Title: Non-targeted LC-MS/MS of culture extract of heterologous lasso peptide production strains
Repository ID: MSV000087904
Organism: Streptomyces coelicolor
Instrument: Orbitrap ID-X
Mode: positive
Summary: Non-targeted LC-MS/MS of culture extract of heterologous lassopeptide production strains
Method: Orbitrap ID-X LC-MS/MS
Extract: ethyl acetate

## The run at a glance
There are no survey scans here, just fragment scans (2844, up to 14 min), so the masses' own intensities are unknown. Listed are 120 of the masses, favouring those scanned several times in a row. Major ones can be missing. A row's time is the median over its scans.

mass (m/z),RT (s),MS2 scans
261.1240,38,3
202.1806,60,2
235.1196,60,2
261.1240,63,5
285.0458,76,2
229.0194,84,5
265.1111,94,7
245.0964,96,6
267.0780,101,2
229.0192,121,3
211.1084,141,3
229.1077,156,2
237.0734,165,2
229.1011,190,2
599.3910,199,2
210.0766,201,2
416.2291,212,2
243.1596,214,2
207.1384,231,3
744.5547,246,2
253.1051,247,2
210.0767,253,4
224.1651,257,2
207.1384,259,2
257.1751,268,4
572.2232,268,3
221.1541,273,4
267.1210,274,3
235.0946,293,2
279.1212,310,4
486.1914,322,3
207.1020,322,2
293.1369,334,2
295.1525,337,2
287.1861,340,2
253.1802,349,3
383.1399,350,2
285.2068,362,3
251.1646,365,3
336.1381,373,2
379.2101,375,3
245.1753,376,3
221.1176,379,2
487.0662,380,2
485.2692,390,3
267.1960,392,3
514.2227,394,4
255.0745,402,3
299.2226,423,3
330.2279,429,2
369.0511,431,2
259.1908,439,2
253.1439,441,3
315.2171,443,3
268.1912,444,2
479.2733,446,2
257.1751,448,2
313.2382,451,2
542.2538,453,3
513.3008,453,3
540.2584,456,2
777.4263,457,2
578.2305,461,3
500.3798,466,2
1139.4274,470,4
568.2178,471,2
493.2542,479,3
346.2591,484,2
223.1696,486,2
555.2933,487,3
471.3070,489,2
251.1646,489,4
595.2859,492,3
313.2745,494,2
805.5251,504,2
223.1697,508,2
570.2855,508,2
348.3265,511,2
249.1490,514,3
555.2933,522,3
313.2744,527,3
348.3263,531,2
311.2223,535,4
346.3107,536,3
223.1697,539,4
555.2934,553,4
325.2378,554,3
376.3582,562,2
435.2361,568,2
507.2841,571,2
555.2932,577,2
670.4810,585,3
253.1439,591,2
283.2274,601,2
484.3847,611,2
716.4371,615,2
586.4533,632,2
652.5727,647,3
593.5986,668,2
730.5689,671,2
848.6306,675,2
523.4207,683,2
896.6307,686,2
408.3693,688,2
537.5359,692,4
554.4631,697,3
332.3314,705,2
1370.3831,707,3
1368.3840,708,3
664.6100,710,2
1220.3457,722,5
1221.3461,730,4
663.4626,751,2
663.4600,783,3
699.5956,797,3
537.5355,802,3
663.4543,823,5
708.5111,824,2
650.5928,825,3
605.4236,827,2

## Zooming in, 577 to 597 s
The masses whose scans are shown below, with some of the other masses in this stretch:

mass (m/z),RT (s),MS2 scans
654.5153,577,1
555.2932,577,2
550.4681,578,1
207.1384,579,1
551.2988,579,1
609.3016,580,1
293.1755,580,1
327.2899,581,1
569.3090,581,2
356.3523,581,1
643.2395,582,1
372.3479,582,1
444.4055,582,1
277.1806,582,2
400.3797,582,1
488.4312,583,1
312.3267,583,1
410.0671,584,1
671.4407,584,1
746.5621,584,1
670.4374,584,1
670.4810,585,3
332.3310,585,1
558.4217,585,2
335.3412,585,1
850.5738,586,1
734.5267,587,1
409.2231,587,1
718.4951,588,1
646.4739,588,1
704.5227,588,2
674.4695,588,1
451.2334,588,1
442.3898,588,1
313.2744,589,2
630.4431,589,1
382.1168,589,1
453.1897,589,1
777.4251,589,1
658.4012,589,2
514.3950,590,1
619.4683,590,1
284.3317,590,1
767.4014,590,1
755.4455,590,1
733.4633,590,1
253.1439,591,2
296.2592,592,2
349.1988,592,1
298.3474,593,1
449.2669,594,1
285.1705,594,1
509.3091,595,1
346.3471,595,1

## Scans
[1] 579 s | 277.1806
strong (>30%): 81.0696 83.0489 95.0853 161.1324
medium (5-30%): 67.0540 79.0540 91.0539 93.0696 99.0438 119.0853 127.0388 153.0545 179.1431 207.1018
The ion is C17H25O3+. (p = 1.00).
Annotated peaks:
  67.0540 = C5H7+
  79.0540 = C6H7+
  81.0696 = C6H9+
  83.0489 = C5H7O+
  91.0539 = C7H7+
  93.0696 = C7H9+
  95.0853 = C7H11+
  99.0438 = C5H7O2+
  119.0853 = C9H11+
  127.0388 = C6H7O3+
  153.0545 = C8H9O3+
  161.1324 = C12H17+
  179.1431 = C12H19O+ loss of C5H6O2
  207.1018 = C12H15O3+ loss of C5H10

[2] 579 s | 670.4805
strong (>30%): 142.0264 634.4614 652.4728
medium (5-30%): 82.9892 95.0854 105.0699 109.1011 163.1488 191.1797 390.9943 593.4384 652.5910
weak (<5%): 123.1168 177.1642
By mass alone: 109.1011 C8H13+, 105.0699 C8H9+, 95.0854 C7H11+.

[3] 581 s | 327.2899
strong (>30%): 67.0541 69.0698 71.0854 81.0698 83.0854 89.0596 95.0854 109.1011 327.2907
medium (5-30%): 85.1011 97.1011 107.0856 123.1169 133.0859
The ion is C20H39O3+. (p = 1.00).
Annotated peaks:
  67.0541 = C5H7+
  69.0698 = C5H9+
  71.0854 = C5H11+
  81.0698 = C6H9+
  83.0854 = C6H11+
  85.1011 = C6H13+
  95.0854 = C7H11+
  97.1011 = C7H13+
  107.0856 = C8H11+
  109.1011 = C8H13+
  123.1169 = C9H15+
  327.2907 = C20H39O3+ (precursor)

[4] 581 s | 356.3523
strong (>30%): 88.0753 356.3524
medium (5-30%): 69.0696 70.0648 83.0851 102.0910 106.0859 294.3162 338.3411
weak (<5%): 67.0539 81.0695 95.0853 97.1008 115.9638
Tentative composition C22H46NO2+. (p = 0.57).
Annotated peaks:
  67.0539 = C5H7+
  69.0696 = C5H9+
  70.0648 = C4H8N+
  81.0695 = C6H9+
  83.0851 = C6H11+
  88.0753 = C4H10NO+
  95.0853 = C7H11+
  97.1008 = C7H13+
  102.0910 = C5H12NO+
  106.0859 = C4H12NO2+
  294.3162 = C20H40N+ loss of C2H6O2
  338.3411 = C22H44NO+ loss of H2O
  356.3524 = C22H46NO2+ (precursor)

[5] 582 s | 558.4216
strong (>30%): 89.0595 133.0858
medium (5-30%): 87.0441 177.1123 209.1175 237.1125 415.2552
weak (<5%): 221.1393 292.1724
C27H60NO10+; most likely C27H56O10 as [M+NH4]+. No structure assigned. (p = 0.98).
Annotated peaks:
  87.0441 = C4H7O2+
  89.0595 = C4H9O2+
  133.0858 = C6H13O3+
  177.1123 = C8H17O4+
  209.1175 = C12H17O3+
  237.1125 = C13H17O4+
Ranked candidates for C27H56O10 [M+NH4]+:
  CCCCCCCCCOCCOCCOCCOCCOCCOCCOCCOCCOCCO, p=15%
  CCCCCCCC(C)OCCOCCOCCOCCOCCOCCOCCOCCOCCO (in silico), p=6%
  not listed, p=79%

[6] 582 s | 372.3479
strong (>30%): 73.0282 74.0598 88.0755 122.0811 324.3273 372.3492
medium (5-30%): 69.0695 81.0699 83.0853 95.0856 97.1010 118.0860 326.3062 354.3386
The ion is C22H46NO3+. (p = 1.00).
Annotated peaks:
  69.0695 = C5H9+
  73.0282 = C3H5O2+
  74.0598 = C3H8NO+
  81.0699 = C6H9+
  83.0853 = C6H11+
  88.0755 = C4H10NO+
  95.0856 = C7H11+
  97.1010 = C7H13+
  118.0860 = C5H12NO2+
  122.0811 = C4H12NO3+
  326.3062 = C20H40NO2+ loss of C2H6O
  372.3492 = C22H46NO3+ (precursor)

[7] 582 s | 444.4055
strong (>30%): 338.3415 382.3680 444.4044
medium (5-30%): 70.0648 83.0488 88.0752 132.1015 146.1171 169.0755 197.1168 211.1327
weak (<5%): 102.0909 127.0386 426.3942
Level 4: C26H53NO4 | [M+H]+.
Annotated peaks:
  70.0648 = C4H8N+
  83.0488 = C5H7O+
  88.0752 = C4H10NO+
  102.0909 = C5H12NO+
  127.0386 = C6H7O3+
  132.1015 = C6H14NO2+
  146.1171 = C7H16NO2+
  197.1168 = C11H17O3+
  211.1327 = C12H19O3+
  338.3415 = C22H44NO+
  382.3680 = C24H48NO2+ loss of C2H6O2
  426.3942 = C26H52NO3+ loss of H2O
  444.4044 = C26H54NO4+ (precursor)

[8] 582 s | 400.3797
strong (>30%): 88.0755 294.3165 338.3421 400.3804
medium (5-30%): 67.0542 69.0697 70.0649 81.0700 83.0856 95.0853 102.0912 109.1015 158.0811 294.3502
Tentative composition C24H50NO3+. (p = 0.82).
Annotated peaks:
  67.0542 = C5H7+
  69.0697 = C5H9+
  70.0649 = C4H8N+
  81.0700 = C6H9+
  83.0856 = C6H11+
  88.0755 = C4H10NO+
  95.0853 = C7H11+
  102.0912 = C5H12NO+
  109.1015 = C8H13+
  294.3165 = C20H40N+
  338.3421 = C22H44NO+ loss of C2H6O2
  400.3804 = C24H50NO3+ (precursor)
Ranked candidates for C24H49NO3 [M+H]+:
  CCCCCCCCC=CCCCCCCCCN(CCO)CCOCCO, p=31%
  not listed, p=69%

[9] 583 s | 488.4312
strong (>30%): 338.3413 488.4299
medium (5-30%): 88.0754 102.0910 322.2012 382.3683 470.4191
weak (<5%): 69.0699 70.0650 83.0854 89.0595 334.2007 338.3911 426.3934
C28H58NO5+; most likely C28H57NO5 as [M+H]+. No structure assigned. (p = 0.80).
Annotated peaks:
  70.0650 = C4H8N+
  88.0754 = C4H10NO+
  102.0910 = C5H12NO+
  338.3413 = C22H44NO+
  382.3683 = C24H48NO2+
  470.4191 = C28H56NO4+ loss of H2O
  488.4299 = C28H58NO5+ (precursor)
Ranked candidates for C28H57NO5 [M+H]+:
  CCCCCCCCC=CCCCCCCCCN(CCO)CCOCCOCCOCCO, p=18%
  CCCCCCCCC=CCCCCCCCCN(CCOCCO)CCOCCOCCO (in silico), p=4%
  not listed, p=78%

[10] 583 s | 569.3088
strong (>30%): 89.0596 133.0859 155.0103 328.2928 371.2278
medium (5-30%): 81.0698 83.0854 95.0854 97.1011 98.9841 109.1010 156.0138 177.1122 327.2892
A weak lead: LPI 17:0, C26H51O12P, [M+H-H2O]+. This scan alone may not settle the call. (p = 0.56).
Annotated peaks:
  81.0698 = C6H9+
  83.0854 = C6H11+
  89.0596 = C4H9O2+
  95.0854 = C7H11+
  97.1011 = C7H13+
  98.9841 = H4O4P+
  109.1010 = C8H13+
  133.0859 = C6H13O3+
  155.0103 = C3H8O5P+
  177.1122 = C8H17O4+
  327.2892 = C20H39O3+

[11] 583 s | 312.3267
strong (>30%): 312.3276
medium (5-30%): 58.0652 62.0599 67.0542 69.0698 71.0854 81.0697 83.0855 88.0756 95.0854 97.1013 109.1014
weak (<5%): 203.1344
C20H42NO+; most likely C20H41NO as [M+H]+. No structure assigned. (p = 0.72).
Annotated peaks:
  58.0652 = C3H8N+
  62.0599 = C2H8NO+
  67.0542 = C5H7+
  69.0698 = C5H9+
  71.0854 = C5H11+
  81.0697 = C6H9+
  83.0855 = C6H11+
  88.0756 = C4H10NO+
  95.0854 = C7H11+
  97.1013 = C7H13+
  109.1014 = C8H13+
  312.3276 = C20H42NO+ (precursor)

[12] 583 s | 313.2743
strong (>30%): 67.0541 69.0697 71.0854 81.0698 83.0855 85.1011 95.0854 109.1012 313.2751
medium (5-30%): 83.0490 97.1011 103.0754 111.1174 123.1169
The ion is C19H37O3+. (p = 1.00).
Annotated peaks:
  67.0541 = C5H7+
  69.0697 = C5H9+
  71.0854 = C5H11+
  81.0698 = C6H9+
  83.0490 = C5H7O+
  83.0855 = C6H11+
  85.1011 = C6H13+
  95.0854 = C7H11+
  97.1011 = C7H13+
  103.0754 = C5H11O2+
  109.1012 = C8H13+
  111.1174 = C8H15+
  123.1169 = C9H15+
  313.2751 = C19H37O3+ (precursor)

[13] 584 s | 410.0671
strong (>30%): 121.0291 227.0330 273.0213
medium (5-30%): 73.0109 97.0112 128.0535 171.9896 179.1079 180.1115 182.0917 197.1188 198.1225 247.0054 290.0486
Unknown.

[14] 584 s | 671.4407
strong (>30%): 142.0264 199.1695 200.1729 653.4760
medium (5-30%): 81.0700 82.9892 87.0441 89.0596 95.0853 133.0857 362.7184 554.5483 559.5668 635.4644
By mass alone: 133.0857 C6H13O3+, 95.0853 C7H11+, 89.0596 C4H9O2+, 87.0441 C4H7O2+, 81.0700 C6H9+.

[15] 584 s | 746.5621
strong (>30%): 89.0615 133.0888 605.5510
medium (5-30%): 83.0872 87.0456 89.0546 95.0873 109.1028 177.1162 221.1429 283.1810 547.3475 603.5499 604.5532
Tentative composition C37H80NO13+. This scan alone may not settle the call.

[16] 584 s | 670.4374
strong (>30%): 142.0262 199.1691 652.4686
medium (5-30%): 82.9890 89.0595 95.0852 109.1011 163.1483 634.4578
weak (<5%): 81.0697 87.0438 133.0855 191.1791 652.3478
Losses from the precursor: HCl to 634.4578. By mass alone: 163.1483 C12H19+, 109.1011 C8H13+, 95.0852 C7H11+, 89.0595 C4H9O2+.

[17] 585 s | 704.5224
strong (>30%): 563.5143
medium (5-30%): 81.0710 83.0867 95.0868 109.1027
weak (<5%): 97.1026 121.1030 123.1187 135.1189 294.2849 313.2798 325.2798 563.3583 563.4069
The ion is C38H75NO8P+. (p = 0.91).
Annotated peaks:
  563.5143 = C33H72O4P+

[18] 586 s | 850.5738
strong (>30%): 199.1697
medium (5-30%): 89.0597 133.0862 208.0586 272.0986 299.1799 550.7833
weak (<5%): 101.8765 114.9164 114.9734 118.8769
[M+NH4]+ of C40H80O17; best candidate, uncertain: CCCCCCCCCC(=O)OCCOCCOCCOCCOCCOCCOCCOCCOCCOCCOCCOCCOCCOCCOCCO. (p = 0.64).
Annotated peaks:
  89.0597 = C4H9O2+
  133.0862 = C6H13O3+
  199.1697 = C12H23O2+
  299.1799 = C23H23+
Ranked candidates for C40H80O17 [M+NH4]+:
  CCCCCCCCCC(=O)OCCOCCOCCOCCOCCOCCOCCOCCOCCOCCOCCOCCOCCOCCOCCO, p=64%
  not listed, p=36%

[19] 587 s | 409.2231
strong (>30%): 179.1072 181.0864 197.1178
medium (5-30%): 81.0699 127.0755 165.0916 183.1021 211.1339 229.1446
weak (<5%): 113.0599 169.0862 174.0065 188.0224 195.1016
Tentative composition C22H33O7+. (p = 0.57).
Annotated peaks:
  81.0699 = C6H9+
  113.0599 = C6H9O2+
  127.0755 = C7H11O2+
  165.0916 = C10H13O2+
  169.0862 = C9H13O3+
  179.1072 = C11H15O2+
  181.0864 = C10H13O3+
  183.1021 = C10H15O3+
  195.1016 = C11H15O3+
  197.1178 = C11H17O3+

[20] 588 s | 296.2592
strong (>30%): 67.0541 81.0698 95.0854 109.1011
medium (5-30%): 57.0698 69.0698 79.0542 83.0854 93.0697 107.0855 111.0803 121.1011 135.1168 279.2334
The ion is C18H34NO2+. (p = 1.00).
Annotated peaks:
  57.0698 = C4H9+
  67.0541 = C5H7+
  69.0698 = C5H9+
  79.0542 = C6H7+
  81.0698 = C6H9+
  83.0854 = C6H11+
  93.0697 = C7H9+
  95.0854 = C7H11+
  107.0855 = C8H11+
  109.1011 = C8H13+
  111.0803 = C7H11O+
  121.1011 = C9H13+
  135.1168 = C10H15+

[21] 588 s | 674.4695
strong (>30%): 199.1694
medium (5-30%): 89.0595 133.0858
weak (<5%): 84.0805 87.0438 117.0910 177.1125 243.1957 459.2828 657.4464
[M+NH4]+ of C32H64O13, probably CCCCCCCCCC(=O)OCCOCCOCCOCCOCCOCCOCCOCCOCCOCCOCCO. (p = 0.75).
Annotated peaks:
  89.0595 = C4H9O2+ from *CCOCCO
  133.0858 = C6H13O3+ from *CCOCCOCCO
  199.1694 = C12H23O2+ from *CCOC(=O)CCCCCCCCC
Ranked candidates for C32H64O13 [M+NH4]+:
  CCCCCCCCCC(=O)OCCOCCOCCOCCOCCOCCOCCOCCOCCOCCOCCO, p=75%
  not listed, p=25%

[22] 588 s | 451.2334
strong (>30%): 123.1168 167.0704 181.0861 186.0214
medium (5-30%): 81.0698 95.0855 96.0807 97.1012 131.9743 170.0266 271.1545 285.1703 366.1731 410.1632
Tentative composition C24H35O8+. (p = 0.60).
Annotated peaks:
  81.0698 = C6H9+
  95.0855 = C7H11+
  97.1012 = C7H13+
  123.1168 = C9H15+
  167.0704 = C9H11O3+
  181.0861 = C10H13O3+
  271.1545 = C14H23O5+
  285.1703 = C15H25O5+

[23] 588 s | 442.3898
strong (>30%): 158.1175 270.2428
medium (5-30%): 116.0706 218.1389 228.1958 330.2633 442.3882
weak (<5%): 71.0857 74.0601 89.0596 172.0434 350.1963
Formula only (level 4): ion C26H52NO4+; adduct uncertain.
Annotated peaks:
  116.0706 = C5H10NO2+
  158.1175 = C8H16NO2+
  218.1389 = C10H20NO4+
  228.1958 = C13H26NO2+
  270.2428 = C16H32NO2+
  330.2633 = C18H36NO4+
  442.3882 = C26H52NO4+ (precursor)

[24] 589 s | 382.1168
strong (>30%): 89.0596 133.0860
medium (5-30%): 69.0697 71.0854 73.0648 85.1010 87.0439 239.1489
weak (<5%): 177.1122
Formula candidates: C14H24NO9S+, score 0.82; C17H21ClN3O5+, score 0.12. Under C14H24NO9S+: peaks explained: 177.1122 C8H17O4+, 133.0860 C6H13O3+, 89.0596 C4H9O2+, 87.0439 C4H7O2+, 85.1010 C6H13+, 73.0648 C4H9O+, 71.0854 C5H11+, 69.0697 C5H9+.

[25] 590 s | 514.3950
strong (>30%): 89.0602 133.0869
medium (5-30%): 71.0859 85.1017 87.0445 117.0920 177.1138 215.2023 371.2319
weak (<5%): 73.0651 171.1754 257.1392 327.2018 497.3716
C25H56NO9+; most likely C25H52O9 as [M+NH4]+. No structure assigned. (p = 0.94).
Annotated peaks:
  71.0859 = C5H11+
  73.0651 = C4H9O+
  85.1017 = C6H13+
  87.0445 = C4H7O2+
  89.0602 = C4H9O2+
Ranked candidates for C25H52O9 [M+NH4]+:
  CCCCCCCCCOCCOCCOCCOCCOCCOCCOCCOCCO, p=46%
  CC(C)CCCCCCOCCOCCOCCOCCOCCOCCOCCOCCO (in silico), p=3%
  not listed, p=51%

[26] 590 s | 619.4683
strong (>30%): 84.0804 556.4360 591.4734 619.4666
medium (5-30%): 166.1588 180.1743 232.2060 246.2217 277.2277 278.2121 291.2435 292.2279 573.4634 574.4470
Tentative composition C36H63N2O6+. (p = 0.58).
Annotated peaks:
  84.0804 = C5H10N+
  166.1588 = C11H20N+
  180.1743 = C12H22N+
  232.2060 = C16H26N+
  246.2217 = C17H28N+
  277.2277 = C17H29N2O+
  278.2121 = C17H28NO2+
  291.2435 = C18H31N2O+
  292.2279 = C18H30NO2+
  556.4360 = C35H58NO4+ loss of CH5NO2
  573.4634 = C35H61N2O4+ loss of CH2O2
  574.4470 = C35H60NO5+ loss of CH3NO
  591.4734 = C35H63N2O5+ loss of CO
  619.4666 = C36H63N2O6+ (precursor)

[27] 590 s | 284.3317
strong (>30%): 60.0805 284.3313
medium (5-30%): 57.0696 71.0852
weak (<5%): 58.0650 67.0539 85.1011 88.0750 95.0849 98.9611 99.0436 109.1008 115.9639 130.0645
The ion is C19H42N+. (p = 1.00).
Annotated peaks:
  57.0696 = C4H9+
  58.0650 = C3H8N+
  60.0805 = C3H10N+
  71.0852 = C5H11+
  284.3313 = C19H42N+ (precursor)

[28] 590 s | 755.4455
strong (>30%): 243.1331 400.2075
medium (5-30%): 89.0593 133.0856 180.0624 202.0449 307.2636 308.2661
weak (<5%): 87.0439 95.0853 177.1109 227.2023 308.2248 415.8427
By mass alone: 133.0856 C6H13O3+, 89.0593 C4H9O2+.

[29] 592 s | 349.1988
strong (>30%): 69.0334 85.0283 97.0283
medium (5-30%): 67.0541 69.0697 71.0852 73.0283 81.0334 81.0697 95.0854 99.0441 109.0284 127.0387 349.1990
Tentative composition C18H30NaO5+. The call may need more than this one scan. (p = 0.52).
Annotated peaks:
  67.0541 = C5H7+
  69.0334 = C4H5O+
  69.0697 = C5H9+
  71.0852 = C5H11+
  73.0283 = C3H5O2+
  81.0334 = C5H5O+
  81.0697 = C6H9+
  85.0283 = C4H5O2+
  95.0854 = C7H11+
  97.0283 = C5H5O2+
  99.0441 = C5H7O2+
  109.0284 = C6H5O2+
  127.0387 = C6H7O3+
  349.1990 = C18H30NaO5+ (precursor)

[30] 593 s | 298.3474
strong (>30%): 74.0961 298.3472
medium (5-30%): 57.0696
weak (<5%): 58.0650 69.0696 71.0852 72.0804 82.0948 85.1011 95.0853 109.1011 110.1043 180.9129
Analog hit: cetrimonium | CCCCCCCCCCCCCCCC[N+](C)(C)C | [M]+ | delta +14.0157 | +CH2. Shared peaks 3, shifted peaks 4. That gives C20H44N+. Probably one more CH2 (methylated form or homolog); the site is not known. The formula is firmer than the structure.
Annotated peaks:
  57.0696 = C4H9+
  58.0650 = C3H8N+
  69.0696 = C5H9+
  71.0852 = C5H11+
  72.0804 = C4H10N+
  74.0961 = C4H12N+
  85.1011 = C6H13+
  298.3472 = C20H44N+ (precursor)

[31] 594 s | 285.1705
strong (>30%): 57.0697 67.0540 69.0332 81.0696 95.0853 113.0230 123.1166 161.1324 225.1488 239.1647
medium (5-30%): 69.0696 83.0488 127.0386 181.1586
The ion is C15H25O5+. (p = 0.99).
Annotated peaks:
  57.0697 = C4H9+
  67.0540 = C5H7+
  69.0332 = C4H5O+
  69.0696 = C5H9+
  81.0696 = C6H9+
  83.0488 = C5H7O+
  95.0853 = C7H11+
  113.0230 = C5H5O3+
  123.1166 = C9H15+
  127.0386 = C6H7O3+
  161.1324 = C12H17+
  181.1586 = C12H21O+
  225.1488 = C13H21O3+ loss of C2H4O2
  239.1647 = C14H23O3+ loss of CH2O2

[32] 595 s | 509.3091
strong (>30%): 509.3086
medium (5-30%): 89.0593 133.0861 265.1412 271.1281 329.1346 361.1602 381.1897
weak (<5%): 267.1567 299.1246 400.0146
Tentative composition C26H46NaO8+.

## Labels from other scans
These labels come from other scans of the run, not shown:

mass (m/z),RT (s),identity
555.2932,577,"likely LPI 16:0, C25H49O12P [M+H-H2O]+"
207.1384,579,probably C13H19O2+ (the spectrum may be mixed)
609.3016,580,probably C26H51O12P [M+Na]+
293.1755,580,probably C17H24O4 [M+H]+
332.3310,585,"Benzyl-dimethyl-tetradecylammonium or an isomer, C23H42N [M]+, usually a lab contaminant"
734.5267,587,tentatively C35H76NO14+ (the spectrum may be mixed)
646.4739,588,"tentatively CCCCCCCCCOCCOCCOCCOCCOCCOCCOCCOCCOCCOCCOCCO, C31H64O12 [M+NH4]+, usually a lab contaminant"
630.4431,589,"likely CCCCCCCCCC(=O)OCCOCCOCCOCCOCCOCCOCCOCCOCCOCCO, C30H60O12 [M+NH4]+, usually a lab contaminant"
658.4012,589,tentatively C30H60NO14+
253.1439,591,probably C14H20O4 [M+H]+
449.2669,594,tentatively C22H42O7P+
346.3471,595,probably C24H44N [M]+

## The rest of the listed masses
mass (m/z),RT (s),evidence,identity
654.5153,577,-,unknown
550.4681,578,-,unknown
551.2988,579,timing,probably [M+H-2H2O]+ of the molecule that gives 569.3090 (tentatively LPI 17:0)
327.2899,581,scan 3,C20H39O3+
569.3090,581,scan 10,"tentatively LPI 17:0, C26H51O12P [M+H-H2O]+"
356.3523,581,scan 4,"tentatively C22H46NO2+, in a PEG-type series, so probably a contaminant"
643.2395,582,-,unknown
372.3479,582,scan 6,C22H46NO3+
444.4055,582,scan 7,"probably C26H53NO4 [M+H]+, in a PEG-type series, so probably a contaminant"
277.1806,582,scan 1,C17H25O3+
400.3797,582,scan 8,"tentatively C24H50NO3+, in a PEG-type series, so probably a contaminant"
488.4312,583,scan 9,"probably C28H57NO5 [M+H]+, in a PEG-type series, so probably a contaminant"
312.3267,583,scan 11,"probably C20H41NO [M+H]+, in a PEG-type series, so probably a contaminant"
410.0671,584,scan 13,unknown
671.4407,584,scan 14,unknown
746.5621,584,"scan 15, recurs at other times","tentatively C37H80NO13+ (perhaps background, or a peak's tail)"
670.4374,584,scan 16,unknown
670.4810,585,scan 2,unknown
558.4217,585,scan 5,probably C27H56O10 [M+NH4]+
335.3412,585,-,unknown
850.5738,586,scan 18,"tentatively CCCCCCCCCC(=O)OCCOCCOCCOCCOCCOCCOCCOCCOCCOCCOCCOCCOCCOCCOCCO, C40H80O17 [M+NH4]+, usually a lab contaminant"
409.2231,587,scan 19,tentatively C22H33O7+
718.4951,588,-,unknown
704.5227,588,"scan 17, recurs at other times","C38H75NO8P+ (perhaps background, or a peak's tail)"
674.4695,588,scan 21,"likely CCCCCCCCCC(=O)OCCOCCOCCOCCOCCOCCOCCOCCOCCOCCOCCO, C32H64O13 [M+NH4]+, usually a lab contaminant"
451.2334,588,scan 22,tentatively C24H35O8+
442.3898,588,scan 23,C26H52NO4+
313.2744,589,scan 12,C19H37O3+
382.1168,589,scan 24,unknown
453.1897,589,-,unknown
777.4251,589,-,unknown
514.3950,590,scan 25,probably C25H52O9 [M+NH4]+
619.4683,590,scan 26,tentatively C36H63N2O6+
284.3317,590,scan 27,C19H42N+
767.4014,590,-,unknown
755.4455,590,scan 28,unknown
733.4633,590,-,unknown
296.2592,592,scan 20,C18H34NO2+
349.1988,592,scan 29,tentatively C18H30NaO5+
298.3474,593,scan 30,C20H44N+
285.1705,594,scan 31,C15H25O5+
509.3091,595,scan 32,tentatively C26H46NaO8+

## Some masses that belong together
- At 581 s, 2 masses probably come from one molecule, tentatively LPI 17:0 (C26H51O12P): 569.3090 [M+H-H2O]+ and 551.2988 [M+H-2H2O]+.